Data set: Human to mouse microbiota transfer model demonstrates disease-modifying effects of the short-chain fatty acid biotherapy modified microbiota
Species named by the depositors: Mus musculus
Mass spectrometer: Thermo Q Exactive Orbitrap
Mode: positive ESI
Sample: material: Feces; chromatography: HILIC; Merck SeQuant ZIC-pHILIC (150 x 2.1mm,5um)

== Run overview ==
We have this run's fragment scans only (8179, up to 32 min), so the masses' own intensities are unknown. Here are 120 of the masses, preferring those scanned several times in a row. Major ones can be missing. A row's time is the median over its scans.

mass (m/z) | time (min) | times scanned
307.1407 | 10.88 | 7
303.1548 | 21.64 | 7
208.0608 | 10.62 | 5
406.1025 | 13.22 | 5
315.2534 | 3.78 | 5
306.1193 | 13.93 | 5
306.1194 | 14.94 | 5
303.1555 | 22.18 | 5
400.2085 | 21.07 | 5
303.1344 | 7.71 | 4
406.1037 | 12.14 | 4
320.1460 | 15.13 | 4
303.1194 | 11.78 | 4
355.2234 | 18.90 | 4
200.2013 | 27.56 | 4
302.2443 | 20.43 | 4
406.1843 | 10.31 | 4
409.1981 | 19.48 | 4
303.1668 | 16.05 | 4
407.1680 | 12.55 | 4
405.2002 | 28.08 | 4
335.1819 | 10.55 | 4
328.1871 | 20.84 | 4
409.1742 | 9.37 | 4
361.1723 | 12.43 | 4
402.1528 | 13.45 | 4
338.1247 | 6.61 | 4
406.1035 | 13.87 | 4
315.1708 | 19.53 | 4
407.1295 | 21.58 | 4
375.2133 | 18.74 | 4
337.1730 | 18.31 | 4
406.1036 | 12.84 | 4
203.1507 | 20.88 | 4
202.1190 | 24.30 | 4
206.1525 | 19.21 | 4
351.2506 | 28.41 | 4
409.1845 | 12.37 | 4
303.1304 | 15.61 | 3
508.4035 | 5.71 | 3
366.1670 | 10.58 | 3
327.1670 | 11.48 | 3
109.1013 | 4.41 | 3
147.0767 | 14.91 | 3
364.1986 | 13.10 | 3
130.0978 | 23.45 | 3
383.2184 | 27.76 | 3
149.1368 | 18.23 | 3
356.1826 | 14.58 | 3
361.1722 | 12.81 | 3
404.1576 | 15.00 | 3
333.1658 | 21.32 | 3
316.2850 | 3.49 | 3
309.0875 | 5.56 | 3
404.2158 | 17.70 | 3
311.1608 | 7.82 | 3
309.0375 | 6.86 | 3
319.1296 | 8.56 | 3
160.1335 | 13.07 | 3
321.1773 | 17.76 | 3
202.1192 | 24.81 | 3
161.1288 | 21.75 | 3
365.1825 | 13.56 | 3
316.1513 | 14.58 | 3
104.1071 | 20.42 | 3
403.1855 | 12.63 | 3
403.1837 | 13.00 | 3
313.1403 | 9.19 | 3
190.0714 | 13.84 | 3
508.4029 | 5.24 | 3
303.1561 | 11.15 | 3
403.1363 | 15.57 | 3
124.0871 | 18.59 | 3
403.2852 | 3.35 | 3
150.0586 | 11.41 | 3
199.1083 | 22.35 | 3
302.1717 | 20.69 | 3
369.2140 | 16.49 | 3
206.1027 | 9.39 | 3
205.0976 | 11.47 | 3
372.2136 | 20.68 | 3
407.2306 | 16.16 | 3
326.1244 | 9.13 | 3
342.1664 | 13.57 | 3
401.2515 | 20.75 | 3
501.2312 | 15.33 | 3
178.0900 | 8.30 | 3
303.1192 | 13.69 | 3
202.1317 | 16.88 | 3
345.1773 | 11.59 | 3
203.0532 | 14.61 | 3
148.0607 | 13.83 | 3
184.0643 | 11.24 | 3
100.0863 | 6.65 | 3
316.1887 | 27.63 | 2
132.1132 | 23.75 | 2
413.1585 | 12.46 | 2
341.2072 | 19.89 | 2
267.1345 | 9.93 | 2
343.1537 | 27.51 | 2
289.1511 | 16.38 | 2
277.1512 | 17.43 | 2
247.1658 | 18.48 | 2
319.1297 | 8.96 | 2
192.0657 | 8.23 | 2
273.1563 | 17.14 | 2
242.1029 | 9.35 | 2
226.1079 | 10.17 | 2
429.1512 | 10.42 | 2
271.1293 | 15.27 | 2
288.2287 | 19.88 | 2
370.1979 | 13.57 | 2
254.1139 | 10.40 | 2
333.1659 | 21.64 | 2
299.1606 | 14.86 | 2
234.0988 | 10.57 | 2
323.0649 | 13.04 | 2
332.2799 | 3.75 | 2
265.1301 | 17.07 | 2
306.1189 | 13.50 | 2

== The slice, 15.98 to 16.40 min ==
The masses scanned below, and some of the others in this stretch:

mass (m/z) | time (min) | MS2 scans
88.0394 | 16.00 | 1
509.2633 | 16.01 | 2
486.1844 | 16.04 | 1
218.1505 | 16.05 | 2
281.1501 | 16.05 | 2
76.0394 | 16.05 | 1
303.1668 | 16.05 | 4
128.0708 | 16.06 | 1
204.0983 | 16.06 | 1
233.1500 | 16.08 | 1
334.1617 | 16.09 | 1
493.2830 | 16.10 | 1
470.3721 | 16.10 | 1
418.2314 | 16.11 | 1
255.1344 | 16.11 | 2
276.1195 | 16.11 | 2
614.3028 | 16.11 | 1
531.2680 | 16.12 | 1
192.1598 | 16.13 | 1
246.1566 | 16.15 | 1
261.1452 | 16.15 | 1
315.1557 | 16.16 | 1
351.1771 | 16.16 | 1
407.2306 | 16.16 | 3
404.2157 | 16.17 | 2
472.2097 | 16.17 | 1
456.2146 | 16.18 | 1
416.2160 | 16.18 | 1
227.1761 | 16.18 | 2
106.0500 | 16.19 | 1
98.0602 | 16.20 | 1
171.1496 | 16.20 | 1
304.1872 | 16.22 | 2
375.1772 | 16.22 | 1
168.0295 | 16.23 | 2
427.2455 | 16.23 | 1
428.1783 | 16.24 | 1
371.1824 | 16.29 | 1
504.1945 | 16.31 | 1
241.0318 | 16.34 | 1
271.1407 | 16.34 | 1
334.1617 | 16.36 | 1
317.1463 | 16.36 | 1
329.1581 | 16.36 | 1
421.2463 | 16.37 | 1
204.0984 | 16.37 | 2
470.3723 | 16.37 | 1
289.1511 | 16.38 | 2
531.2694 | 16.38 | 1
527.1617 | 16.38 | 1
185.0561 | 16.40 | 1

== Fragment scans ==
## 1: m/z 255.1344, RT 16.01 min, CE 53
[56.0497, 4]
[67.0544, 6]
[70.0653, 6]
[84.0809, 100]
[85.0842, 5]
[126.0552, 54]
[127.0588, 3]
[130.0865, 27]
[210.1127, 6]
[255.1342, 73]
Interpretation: C12H19N2O4+; most likely C12H18N2O4 as [M+H]+. No structure assigned. Estimated probability 0.72. Likely class: Carboxylic acids and derivatives.
Candidates, with the chance of each: NC(CCCC[n+]1cc(O)cc(CO)c1)C(=O)O as [M]+: 0.12; Pyridosine, Cc1cc(=O)c(O)cn1CCCCC(N)C(=O)O as [M+H]+: 0.10; Cc1c(O)c(=O)ccn1CCCCC(N)C(=O)O as [M+H]+: 0.04; not listed: 0.74
Annotated peaks: 255.1342 precursor; 210.1127 C11H16NO3+ loss of CH3NO; 130.0865 C6H12NO2+ loss of C6H7NO2; 126.0552 C6H8NO2+ loss of C6H11NO2; 84.0809 C5H10N+ loss of C7H9NO4; 70.0653 C4H8N+ loss of C8H11NO4; 67.0544 C5H7+ loss of C7H12N2O4

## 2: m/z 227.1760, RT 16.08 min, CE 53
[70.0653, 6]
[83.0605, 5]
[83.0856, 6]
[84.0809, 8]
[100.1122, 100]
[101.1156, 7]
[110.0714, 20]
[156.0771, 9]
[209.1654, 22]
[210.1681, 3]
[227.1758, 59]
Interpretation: Composition C12H23N2O2+; not identified further. Estimated probability 0.99.
Annotated peaks: 227.1758 precursor; 209.1654 C12H21N2O+ loss of H2O; 100.1122 C6H14N+ loss of C6H9NO2; 84.0809 C5H10N+ loss of C7H13NO2; 83.0856 C6H11+ loss of C6H12N2O2; 83.0605 C4H7N2+ loss of C8H16O2; 70.0653 C4H8N+ loss of C8H15NO2

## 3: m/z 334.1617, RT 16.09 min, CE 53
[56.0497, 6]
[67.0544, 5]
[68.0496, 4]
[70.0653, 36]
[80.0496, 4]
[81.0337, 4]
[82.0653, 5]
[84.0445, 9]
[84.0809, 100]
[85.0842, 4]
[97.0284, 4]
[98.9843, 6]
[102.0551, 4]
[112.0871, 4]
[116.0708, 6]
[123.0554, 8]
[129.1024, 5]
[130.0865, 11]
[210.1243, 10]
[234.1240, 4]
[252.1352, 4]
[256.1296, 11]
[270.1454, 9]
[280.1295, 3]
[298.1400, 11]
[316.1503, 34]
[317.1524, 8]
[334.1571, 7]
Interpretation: C13H24N3O7+; most likely C13H23N3O7 as [M+H]+. No structure assigned. Estimated probability 0.82.
Annotated peaks: 316.1503 C13H22N3O6+ loss of H2O; 298.1400 C13H20N3O5+ loss of 2 H2O; 270.1454 C12H20N3O4+ loss of CH2O2 + H2O; 256.1296 C11H18N3O4+ loss of C2H6O3; 252.1352 C12H18N3O3+; 210.1243 C10H16N3O2+ loss of C3H8O5; 130.0865 C6H12NO2+; 129.1024 C6H13N2O+; 123.0554 C6H7N2O+; 116.0708 C5H10NO2+; 84.0809 C5H10N+; 84.0445 C4H6NO+; 82.0653 C5H8N+; 70.0653 C4H8N+; 68.0496 C4H6N+; 67.0544 C5H7+; 56.0497 C3H6N+

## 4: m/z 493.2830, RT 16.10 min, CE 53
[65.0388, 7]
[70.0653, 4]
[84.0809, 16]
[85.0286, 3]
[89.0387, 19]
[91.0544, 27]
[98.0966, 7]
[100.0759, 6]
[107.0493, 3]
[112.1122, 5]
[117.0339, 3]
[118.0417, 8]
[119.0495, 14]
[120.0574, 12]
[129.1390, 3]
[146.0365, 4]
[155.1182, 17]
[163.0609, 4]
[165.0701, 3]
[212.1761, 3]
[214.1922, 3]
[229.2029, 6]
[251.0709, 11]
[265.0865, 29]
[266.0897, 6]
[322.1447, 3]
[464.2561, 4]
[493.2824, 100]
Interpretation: C28H37N4O4+; most likely C28H36N4O4 as [M+H]+. No structure assigned. Estimated probability 0.94.
Candidates for C28H36N4O4 [M+H]+, with the chance of each: O=C1C2c3cc(ccc3OC2c2ccc(O)cc2)C2CC(O)=NCCCN1CCCCNCCCN2: 0.10; O=C1CC2NCCCNCCCCN(CCCN1)C(=O)C=Cc1ccc(O)c(c1)Oc1ccc2cc1: 0.04; not listed: 0.86
Annotated peaks: 493.2824 precursor; 464.2561 C27H34N3O4+ loss of CH3N; 322.1447 C20H20NO3+ loss of C8H17N3O; 265.0865 C17H13O3+; 251.0709 C16H11O3+; 229.2029 C11H25N4O+; 214.1922 C11H24N3O+; 212.1761 C11H22N3O+; 165.0701 C13H9+; 163.0609 C7H7N4O+; 155.1182 C8H15N2O+; 146.0365 C9H6O2+•; 129.1390 C7H17N2+; 120.0574 C8H8O+•; 119.0495 C8H7O+; 118.0417 C8H6O+•; 117.0339 C8H5O+; 112.1122 C7H14N+; 107.0493 C7H7O+; 100.0759 C5H10NO+; 98.0966 C6H12N+; 91.0544 C7H7+; 89.0387 C7H5+; 85.0286 C4H5O2+; 84.0809 C5H10N+; 70.0653 C4H8N+; 65.0388 C5H5+

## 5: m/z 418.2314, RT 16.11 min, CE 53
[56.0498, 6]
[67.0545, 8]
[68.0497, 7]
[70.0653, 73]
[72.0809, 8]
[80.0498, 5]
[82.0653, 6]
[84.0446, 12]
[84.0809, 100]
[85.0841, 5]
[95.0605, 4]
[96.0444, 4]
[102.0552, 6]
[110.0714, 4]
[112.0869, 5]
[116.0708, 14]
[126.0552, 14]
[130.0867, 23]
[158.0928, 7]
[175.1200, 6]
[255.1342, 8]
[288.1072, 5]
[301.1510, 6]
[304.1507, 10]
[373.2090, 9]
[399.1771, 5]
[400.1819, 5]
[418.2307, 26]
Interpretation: By mass alone: 158.0928 C6H12N3O2+, 130.0867 C6H12NO2+, 126.0552 C6H8NO2+, 116.0708 C5H10NO2+, 102.0552 C4H8NO2+, 84.0809 C5H10N+, 84.0446 C4H6NO+, 82.0653 C5H8N+, 72.0809 C4H10N+, 70.0653 C4H8N+, 68.0497 C4H6N+, 67.0545 C5H7+, 56.0498 C3H6N+. Possible markers: 84.0809 (lysine or pipecolate immonium), 70.0653 (proline immonium). The spectrum may be mixed.

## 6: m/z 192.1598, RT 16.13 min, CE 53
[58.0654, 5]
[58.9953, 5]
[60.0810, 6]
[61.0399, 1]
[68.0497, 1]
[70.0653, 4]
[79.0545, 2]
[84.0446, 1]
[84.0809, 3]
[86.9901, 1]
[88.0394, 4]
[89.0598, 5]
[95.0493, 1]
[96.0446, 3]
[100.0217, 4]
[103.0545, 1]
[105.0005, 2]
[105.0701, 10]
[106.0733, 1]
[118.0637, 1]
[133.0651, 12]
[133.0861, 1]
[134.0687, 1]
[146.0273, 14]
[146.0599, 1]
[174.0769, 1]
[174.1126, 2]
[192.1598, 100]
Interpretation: Ion formula probably C9H22NO3+. This spectrum alone may not be enough to confirm it. Estimated probability 0.84.
Candidates for C9H22NO3 [M]+, with the chance of each: 2-[2-(2-hydroxyethoxy)ethoxy]ethyl-trimethylazanium, C[N+](C)(C)CCOCCOCCO: 0.49; not listed: 0.51
Annotated peaks: 192.1598 precursor; 133.0861 C6H13O3+ loss of C3H9N; 105.0701 C8H9+; 95.0493 C6H7O+; 89.0598 C4H9O2+ loss of C5H13NO; 88.0394 C3H6NO2+; 84.0809 C5H10N+; 84.0446 C4H6NO+; 79.0545 C6H7+; 70.0653 C4H8N+; 68.0497 C4H6N+; 60.0810 C3H10N+ loss of C6H12O3; 58.0654 C3H8N+ loss of C6H14O3

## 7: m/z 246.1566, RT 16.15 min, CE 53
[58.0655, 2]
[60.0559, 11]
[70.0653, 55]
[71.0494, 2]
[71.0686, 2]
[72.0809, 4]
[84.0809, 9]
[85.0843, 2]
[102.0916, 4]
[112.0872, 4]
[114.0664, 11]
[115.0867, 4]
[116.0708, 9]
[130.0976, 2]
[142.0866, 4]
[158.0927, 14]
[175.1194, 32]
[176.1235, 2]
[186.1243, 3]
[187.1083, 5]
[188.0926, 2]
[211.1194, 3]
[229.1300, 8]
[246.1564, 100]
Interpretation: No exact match. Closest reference: 2-(2-amino-5-carbamimidamidopentanamido)-3-methylpentanoic acid, CCC(C)C(NC(=O)C(N)CCCN=C(N)N)C(=O)O ([M+H]+ 288.2030), shifted by -42.0470 (-C3H6). (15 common, 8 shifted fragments) Ion C9H20N5O3+, neutral C9H19N5O3. The link is tentative.
Annotated peaks: 246.1564 precursor; 229.1300 C9H17N4O3+ loss of NH3; 211.1194 C9H15N4O2+ loss of H2O + NH3; 187.1083 C8H15N2O3+ loss of CH5N3; 186.1243 C8H16N3O2+ loss of CH4N2O; 175.1194 C6H15N4O2+ loss of C3H5NO; 158.0927 C6H12N3O2+ loss of C3H8N2O; 130.0976 C5H12N3O+ loss of C4H8N2O2; 116.0708 C5H10NO2+ loss of C4H10N4O; 115.0867 C5H11N2O+ loss of C4H9N3O2; 114.0664 C4H8N3O+ loss of C5H12N2O2; 112.0872 C5H10N3+ loss of C4H10N2O3; 84.0809 C5H10N+ loss of C4H10N4O3; 72.0809 C4H10N+ loss of C5H10N4O3; 71.0494 C4H7O+ loss of C5H13N5O2; 70.0653 C4H8N+ loss of C5H12N4O3

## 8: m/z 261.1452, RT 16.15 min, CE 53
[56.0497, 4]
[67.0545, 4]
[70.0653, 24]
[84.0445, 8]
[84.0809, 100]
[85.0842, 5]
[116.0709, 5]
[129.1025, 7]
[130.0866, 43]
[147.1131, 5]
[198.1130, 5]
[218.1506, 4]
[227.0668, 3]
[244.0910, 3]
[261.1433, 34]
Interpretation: C11H21N2O5+; most likely C11H20N2O5 as [M+H]+. No structure assigned. Estimated probability 0.81. Likely class: Carboxylic acids and derivatives.
Candidates for C11H20N2O5 [M+H]+, with the chance of each: 6-amino-2-(4-carboxybutanoylamino)hexanoic acid, NCCCCC(NC(=O)CCCC(=O)O)C(=O)O: 0.38; 2-amino-6-(4-carboxybutanoylamino)hexanoic acid, NC(CCCCNC(=O)CCCC(=O)O)C(=O)O: 0.04; not listed: 0.58
Annotated peaks: 261.1433 precursor; 198.1130 C10H16NO3+ loss of CH5NO2; 147.1131 C6H15N2O2+ loss of C5H6O3; 130.0866 C6H12NO2+ loss of C5H9NO3; 129.1025 C6H13N2O+ loss of C5H8O4; 116.0709 C5H10NO2+ loss of C6H11NO3; 84.0809 C5H10N+ loss of C6H11NO5; 84.0445 C4H6NO+ loss of C7H15NO4; 70.0653 C4H8N+ loss of C7H13NO5; 67.0545 C5H7+ loss of C6H14N2O5

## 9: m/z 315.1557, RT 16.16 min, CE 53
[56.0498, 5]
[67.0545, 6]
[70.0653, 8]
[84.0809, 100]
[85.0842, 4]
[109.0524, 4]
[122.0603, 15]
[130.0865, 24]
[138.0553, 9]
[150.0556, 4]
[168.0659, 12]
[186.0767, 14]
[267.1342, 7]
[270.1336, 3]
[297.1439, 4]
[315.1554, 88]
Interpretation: Composition C14H23N2O6+; not identified further. Estimated probability 0.98. Likely class: Carboxylic acids and derivatives.
Annotated peaks: 315.1554 precursor; 267.1342 C13H19N2O4+ loss of CH4O2; 186.0767 C8H12NO4+ loss of C6H11NO2; 168.0659 C8H10NO3+ loss of C6H13NO3; 150.0556 C8H8NO2+ loss of C6H15NO4; 138.0553 C7H8NO2+ loss of C7H15NO4; 130.0865 C6H12NO2+ loss of C8H11NO4; 122.0603 C7H8NO+ loss of C7H15NO5; 84.0809 C5H10N+; 70.0653 C4H8N+; 67.0545 C5H7+; 56.0498 C3H6N+

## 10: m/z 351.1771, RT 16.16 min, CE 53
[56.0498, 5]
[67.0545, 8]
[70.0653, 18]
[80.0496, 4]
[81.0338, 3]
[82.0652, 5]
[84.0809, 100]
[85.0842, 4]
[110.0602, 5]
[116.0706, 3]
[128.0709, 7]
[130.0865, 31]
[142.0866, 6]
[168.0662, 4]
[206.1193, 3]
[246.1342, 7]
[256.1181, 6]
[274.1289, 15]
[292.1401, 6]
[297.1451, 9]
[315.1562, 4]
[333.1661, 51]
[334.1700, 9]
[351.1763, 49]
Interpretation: C14H27N2O8+; most likely C14H26N2O8 as [M+H]+. No structure assigned. Estimated probability 0.77.
Annotated peaks: 351.1763 precursor; 333.1661 C14H25N2O7+ loss of H2O; 315.1562 C14H23N2O6+ loss of 2 H2O; 297.1451 C14H21N2O5+ loss of 3 H2O; 292.1401 C12H22NO7+ loss of C2H5NO; 274.1289 C12H20NO6+ loss of C2H7NO2; 256.1181 C12H18NO5+; 246.1342 C11H20NO5+ loss of C3H7NO3; 168.0662 C8H10NO3+; 142.0866 C7H12NO2+; 130.0865 C6H12NO2+; 128.0709 C6H10NO2+; 110.0602 C6H8NO+; 84.0809 C5H10N+; 82.0652 C5H8N+; 70.0653 C4H8N+; 67.0545 C5H7+; 56.0498 C3H6N+

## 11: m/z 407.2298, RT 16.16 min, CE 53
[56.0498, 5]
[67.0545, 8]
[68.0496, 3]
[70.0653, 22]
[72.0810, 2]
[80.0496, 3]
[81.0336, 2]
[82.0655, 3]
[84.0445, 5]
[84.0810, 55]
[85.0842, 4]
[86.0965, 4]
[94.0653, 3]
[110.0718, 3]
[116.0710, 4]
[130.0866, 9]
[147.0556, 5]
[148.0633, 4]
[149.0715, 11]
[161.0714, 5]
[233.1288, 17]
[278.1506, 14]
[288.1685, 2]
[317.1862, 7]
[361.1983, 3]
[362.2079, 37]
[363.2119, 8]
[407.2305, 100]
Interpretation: Formula candidates: C20H31N4O5+ 0.69. If right, neutral C20H30N4O5, [M+H]+. If C20H31N4O5+: assigned product ions: 362.2079 C19H28N3O4+, 317.1862 C18H25N2O3+, 278.1506 C14H20N3O3+, 233.1288 C13H17N2O2+, 161.0714 C9H9N2O+, 149.0715 C8H9N2O+, 147.0556 C8H7N2O+, 130.0866 C6H12NO2+, 116.0710 C5H10NO2+, 110.0718 C5H8N3+, 94.0653 C6H8N+, 86.0965 C5H12N+, 84.0810 C5H10N+, 84.0445 C4H6NO+, 82.0655 C5H8N+, 81.0336 C5H5O+, 80.0496 C5H6N+, 72.0810 C4H10N+, 70.0653 C4H8N+, 68.0496 C4H6N+, 67.0545 C5H7+, 56.0498 C3H6N+. Precursor loses CH3NO to 362.2079.

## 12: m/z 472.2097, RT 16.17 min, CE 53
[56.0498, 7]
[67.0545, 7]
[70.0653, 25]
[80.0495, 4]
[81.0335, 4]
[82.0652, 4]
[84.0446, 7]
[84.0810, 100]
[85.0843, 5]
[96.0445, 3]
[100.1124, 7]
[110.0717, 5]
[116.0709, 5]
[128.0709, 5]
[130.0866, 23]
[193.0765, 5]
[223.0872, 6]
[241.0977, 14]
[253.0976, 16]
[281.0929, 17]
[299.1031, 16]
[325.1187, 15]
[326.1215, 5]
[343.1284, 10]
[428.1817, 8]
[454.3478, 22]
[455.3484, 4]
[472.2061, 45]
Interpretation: By mass alone: 130.0866 C6H12NO2+, 100.1124 C6H14N+, 84.0810 C5H10N+, 84.0446 C4H6NO+, 70.0653 C4H8N+, 67.0545 C5H7+, 56.0498 C3H6N+. Possible markers: 84.0810 (lysine or pipecolate immonium), 70.0653 (proline immonium).

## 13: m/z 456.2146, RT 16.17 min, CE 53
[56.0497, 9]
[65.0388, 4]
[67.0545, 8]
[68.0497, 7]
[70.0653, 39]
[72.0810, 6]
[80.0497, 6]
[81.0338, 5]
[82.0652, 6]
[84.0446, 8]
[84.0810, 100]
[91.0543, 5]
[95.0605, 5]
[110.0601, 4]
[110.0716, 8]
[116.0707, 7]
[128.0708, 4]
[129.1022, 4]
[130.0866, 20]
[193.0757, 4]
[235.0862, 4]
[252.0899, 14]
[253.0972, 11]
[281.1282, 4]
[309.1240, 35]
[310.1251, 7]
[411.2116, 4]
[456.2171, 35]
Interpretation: Formula candidates: C24H30N3O6+ 0.12. By mass alone: 130.0866 C6H12NO2+, 116.0707 C5H10NO2+, 110.0716 C5H8N3+, 95.0605 C5H7N2+, 84.0810 C5H10N+, 84.0446 C4H6NO+, 82.0652 C5H8N+, 81.0338 C5H5O+, 80.0497 C5H6N+, 72.0810 C4H10N+, 70.0653 C4H8N+, 68.0497 C4H6N+, 67.0545 C5H7+, 56.0497 C3H6N+. Possible markers: 84.0810 (lysine or pipecolate immonium), 70.0653 (proline immonium).

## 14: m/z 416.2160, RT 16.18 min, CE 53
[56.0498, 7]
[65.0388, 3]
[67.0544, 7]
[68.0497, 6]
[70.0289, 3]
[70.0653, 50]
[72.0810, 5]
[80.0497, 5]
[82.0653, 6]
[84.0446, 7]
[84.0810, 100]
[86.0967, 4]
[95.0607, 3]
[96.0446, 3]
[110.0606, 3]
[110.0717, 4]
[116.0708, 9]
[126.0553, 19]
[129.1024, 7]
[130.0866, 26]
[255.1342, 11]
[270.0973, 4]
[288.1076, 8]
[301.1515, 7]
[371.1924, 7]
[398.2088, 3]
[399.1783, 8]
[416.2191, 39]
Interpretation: Formula candidates: C17H30N5O7+ 0.12. By mass alone: 130.0866 C6H12NO2+, 129.1024 C6H13N2O+, 126.0553 C6H8NO2+, 116.0708 C5H10NO2+, 84.0810 C5H10N+, 84.0446 C4H6NO+, 82.0653 C5H8N+, 70.0653 C4H8N+, 68.0497 C4H6N+, 67.0544 C5H7+, 56.0498 C3H6N+. Possible markers: 84.0810 (lysine or pipecolate immonium), 70.0653 (proline immonium).

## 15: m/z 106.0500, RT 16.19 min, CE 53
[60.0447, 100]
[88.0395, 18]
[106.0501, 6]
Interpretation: Best structure, with high confidence: SERINE, NC(CO)C(=O)O (C3H7NO3, [M+H]+). Estimated probability 0.92. Likely class: Carboxylic acids and derivatives.
Candidates for C3H7NO3 [M+H]+, with the chance of each: SERINE, NC(CO)C(=O)O: 0.92; not listed: 0.08
Annotated peaks: 106.0501 precursor; 88.0395 C3H6NO2+ loss of H2O; 60.0447 C2H6NO+ loss of CH2O2

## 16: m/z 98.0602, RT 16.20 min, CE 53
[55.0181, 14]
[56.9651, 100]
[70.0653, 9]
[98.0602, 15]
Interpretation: Composition C5H8NO+; not identified further. Possibly formed in the source. Much of the strong signal is not assigned to this ion. The spectrum may be mixed.

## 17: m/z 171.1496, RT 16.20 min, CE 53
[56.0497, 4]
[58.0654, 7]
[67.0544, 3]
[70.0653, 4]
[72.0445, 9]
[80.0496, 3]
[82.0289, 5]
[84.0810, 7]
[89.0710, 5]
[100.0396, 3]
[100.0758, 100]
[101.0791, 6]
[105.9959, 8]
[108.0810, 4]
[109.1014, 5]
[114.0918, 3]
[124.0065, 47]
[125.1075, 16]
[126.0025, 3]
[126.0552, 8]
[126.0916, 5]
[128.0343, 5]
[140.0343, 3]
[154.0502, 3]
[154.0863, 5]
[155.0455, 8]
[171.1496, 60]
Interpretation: Ion formula probably C9H19N2O+. Estimated probability 0.87.
Annotated peaks: 171.1496 precursor; 126.0916 C7H12NO+ loss of C2H7N; 125.1075 C7H13N2+ loss of C2H6O; 109.1014 C8H13+ loss of CH6N2O; 100.0758 C5H10NO+ loss of C4H9N; 89.0710 C3H9N2O+ loss of C6H10; 84.0810 C5H10N+ loss of C4H9NO; 82.0289 C4H4NO+; 72.0445 C3H6NO+ loss of C6H13N; 70.0653 C4H8N+ loss of C5H11NO; 58.0654 C3H8N+ loss of C6H11NO; 56.0497 C3H6N+ loss of C6H13NO

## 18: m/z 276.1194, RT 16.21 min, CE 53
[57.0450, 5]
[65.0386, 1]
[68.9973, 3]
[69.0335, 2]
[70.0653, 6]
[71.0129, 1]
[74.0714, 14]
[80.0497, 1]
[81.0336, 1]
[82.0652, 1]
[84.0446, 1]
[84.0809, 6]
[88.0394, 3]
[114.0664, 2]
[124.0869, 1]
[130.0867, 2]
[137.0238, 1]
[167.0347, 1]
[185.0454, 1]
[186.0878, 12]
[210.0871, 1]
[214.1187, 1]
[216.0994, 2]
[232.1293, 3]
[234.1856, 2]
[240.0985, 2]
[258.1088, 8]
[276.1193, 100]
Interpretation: Composition C10H18N3O6+; not identified further. Estimated probability 0.94.
Annotated peaks: 276.1193 precursor; 258.1088 C10H16N3O5+ loss of H2O; 240.0985 C10H14N3O4+ loss of 2 H2O; 232.1293 C9H18N3O4+ loss of CO2; 214.1187 C9H16N3O3+ loss of CH2O3; 210.0871 C9H12N3O3+; 186.0878 C7H12N3O3+ loss of C3H6O3; 185.0454 C8H9O5+ loss of C2H9N3O; 167.0347 C8H7O4+; 137.0238 C7H5O3+; 130.0867 C6H12NO2+ loss of C4H6N2O4; 124.0869 C6H10N3+ loss of C4H8O6; 114.0664 C4H8N3O+ loss of C6H10O5; 88.0394 C3H6NO2+ loss of C7H12N2O4; 84.0809 C5H10N+ loss of C5H8N2O6; 84.0446 C4H6NO+ loss of C6H12N2O5; 82.0652 C5H8N+ loss of C5H10N2O6; 81.0336 C5H5O+ loss of C5H13N3O5; 80.0497 C5H6N+ loss of C5H12N2O6; 71.0129 C3H3O2+; 70.0653 C4H8N+; 69.0335 C4H5O+; 68.9973 C3HO2+; 65.0386 C5H5+; 57.0450 C2H5N2+

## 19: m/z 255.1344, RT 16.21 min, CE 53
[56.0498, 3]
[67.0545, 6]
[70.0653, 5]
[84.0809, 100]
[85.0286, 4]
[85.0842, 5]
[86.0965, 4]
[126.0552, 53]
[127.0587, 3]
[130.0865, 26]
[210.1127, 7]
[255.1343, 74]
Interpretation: C12H19N2O4+; most likely C12H18N2O4 as [M+H]+. No structure assigned. Estimated probability 0.72. Likely class: Carboxylic acids and derivatives.
Candidates, with the chance of each: NC(CCCC[n+]1cc(O)cc(CO)c1)C(=O)O as [M]+: 0.12; Pyridosine, Cc1cc(=O)c(O)cn1CCCCC(N)C(=O)O as [M+H]+: 0.10; Cc1c(O)c(=O)ccn1CCCCC(N)C(=O)O as [M+H]+: 0.04; not listed: 0.74
Annotated peaks: 255.1343 precursor; 210.1127 C11H16NO3+ loss of CH3NO; 130.0865 C6H12NO2+ loss of C6H7NO2; 126.0552 C6H8NO2+ loss of C6H11NO2; 84.0809 C5H10N+ loss of C7H9NO4; 70.0653 C4H8N+ loss of C8H11NO4; 67.0545 C5H7+ loss of C7H12N2O4

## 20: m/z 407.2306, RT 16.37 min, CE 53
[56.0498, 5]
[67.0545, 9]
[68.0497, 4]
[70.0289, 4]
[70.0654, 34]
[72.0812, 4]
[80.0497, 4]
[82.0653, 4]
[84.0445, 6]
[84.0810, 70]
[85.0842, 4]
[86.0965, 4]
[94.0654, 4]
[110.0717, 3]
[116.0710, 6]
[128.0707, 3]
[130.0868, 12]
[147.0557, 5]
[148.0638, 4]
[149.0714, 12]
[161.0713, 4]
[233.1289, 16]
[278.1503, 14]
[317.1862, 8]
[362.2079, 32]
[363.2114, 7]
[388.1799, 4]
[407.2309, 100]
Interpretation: Formula candidates: C20H31N4O5+ 0.09. Precursor loses CH3NO to 362.2079. By mass alone: 130.0868 C6H12NO2+, 116.0710 C5H10NO2+, 94.0654 C6H8N+, 86.0965 C5H12N+, 84.0810 C5H10N+, 84.0445 C4H6NO+, 82.0653 C5H8N+, 80.0497 C5H6N+, 72.0812 C4H10N+, 70.0654 C4H8N+, 70.0289 C3H4NO+, 68.0497 C4H6N+, 67.0545 C5H7+, 56.0498 C3H6N+. Possible markers: 84.0810 (lysine or pipecolate immonium), 70.0654 (proline immonium).

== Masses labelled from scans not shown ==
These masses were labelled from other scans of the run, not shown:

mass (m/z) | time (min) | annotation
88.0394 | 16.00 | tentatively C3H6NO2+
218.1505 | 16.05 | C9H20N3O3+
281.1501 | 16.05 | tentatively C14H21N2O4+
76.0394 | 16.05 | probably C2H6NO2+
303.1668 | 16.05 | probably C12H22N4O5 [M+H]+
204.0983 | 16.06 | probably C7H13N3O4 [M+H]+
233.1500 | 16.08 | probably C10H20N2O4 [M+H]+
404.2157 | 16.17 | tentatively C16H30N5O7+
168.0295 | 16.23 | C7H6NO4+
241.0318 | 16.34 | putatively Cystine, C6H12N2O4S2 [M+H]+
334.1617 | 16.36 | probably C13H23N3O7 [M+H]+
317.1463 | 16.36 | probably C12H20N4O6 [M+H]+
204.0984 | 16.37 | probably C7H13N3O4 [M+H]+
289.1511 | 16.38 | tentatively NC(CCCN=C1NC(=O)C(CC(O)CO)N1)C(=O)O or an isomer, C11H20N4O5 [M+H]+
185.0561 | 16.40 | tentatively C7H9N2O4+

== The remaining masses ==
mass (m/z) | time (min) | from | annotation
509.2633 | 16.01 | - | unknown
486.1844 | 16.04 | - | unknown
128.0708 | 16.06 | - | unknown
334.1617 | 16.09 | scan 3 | probably C13H23N3O7 [M+H]+
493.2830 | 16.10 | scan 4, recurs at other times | probably C28H36N4O4 [M+H]+ (perhaps background, or a peak's tail)
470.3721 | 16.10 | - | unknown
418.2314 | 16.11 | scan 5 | unknown
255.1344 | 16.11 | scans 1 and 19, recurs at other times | probably C12H18N2O4 [M+H]+ (perhaps background, or a peak's tail)
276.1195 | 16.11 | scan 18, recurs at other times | C10H18N3O6+ (perhaps background, or a peak's tail)
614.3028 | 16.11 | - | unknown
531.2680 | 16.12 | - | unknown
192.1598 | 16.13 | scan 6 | tentatively C9H22NO3+
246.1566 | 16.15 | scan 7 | probably C9H19N5O3 [M+H]+
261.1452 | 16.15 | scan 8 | probably C11H20N2O5 [M+H]+
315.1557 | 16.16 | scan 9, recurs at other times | C14H23N2O6+ (perhaps background, or a peak's tail)
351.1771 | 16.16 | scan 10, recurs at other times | probably C14H26N2O8 [M+H]+ (perhaps background, or a peak's tail)
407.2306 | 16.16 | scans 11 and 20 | unknown
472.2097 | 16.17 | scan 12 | unknown
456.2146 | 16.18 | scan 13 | unknown
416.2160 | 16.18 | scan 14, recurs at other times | unknown (perhaps background, or a peak's tail)
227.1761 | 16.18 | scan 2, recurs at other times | C12H23N2O2+ (perhaps background, or a peak's tail)
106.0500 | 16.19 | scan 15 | SERINE, C3H7NO3 [M+H]+
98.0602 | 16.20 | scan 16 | probably C5H8NO+ (the spectrum may be mixed)
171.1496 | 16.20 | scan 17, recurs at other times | tentatively C9H19N2O+ (perhaps background, or a peak's tail)
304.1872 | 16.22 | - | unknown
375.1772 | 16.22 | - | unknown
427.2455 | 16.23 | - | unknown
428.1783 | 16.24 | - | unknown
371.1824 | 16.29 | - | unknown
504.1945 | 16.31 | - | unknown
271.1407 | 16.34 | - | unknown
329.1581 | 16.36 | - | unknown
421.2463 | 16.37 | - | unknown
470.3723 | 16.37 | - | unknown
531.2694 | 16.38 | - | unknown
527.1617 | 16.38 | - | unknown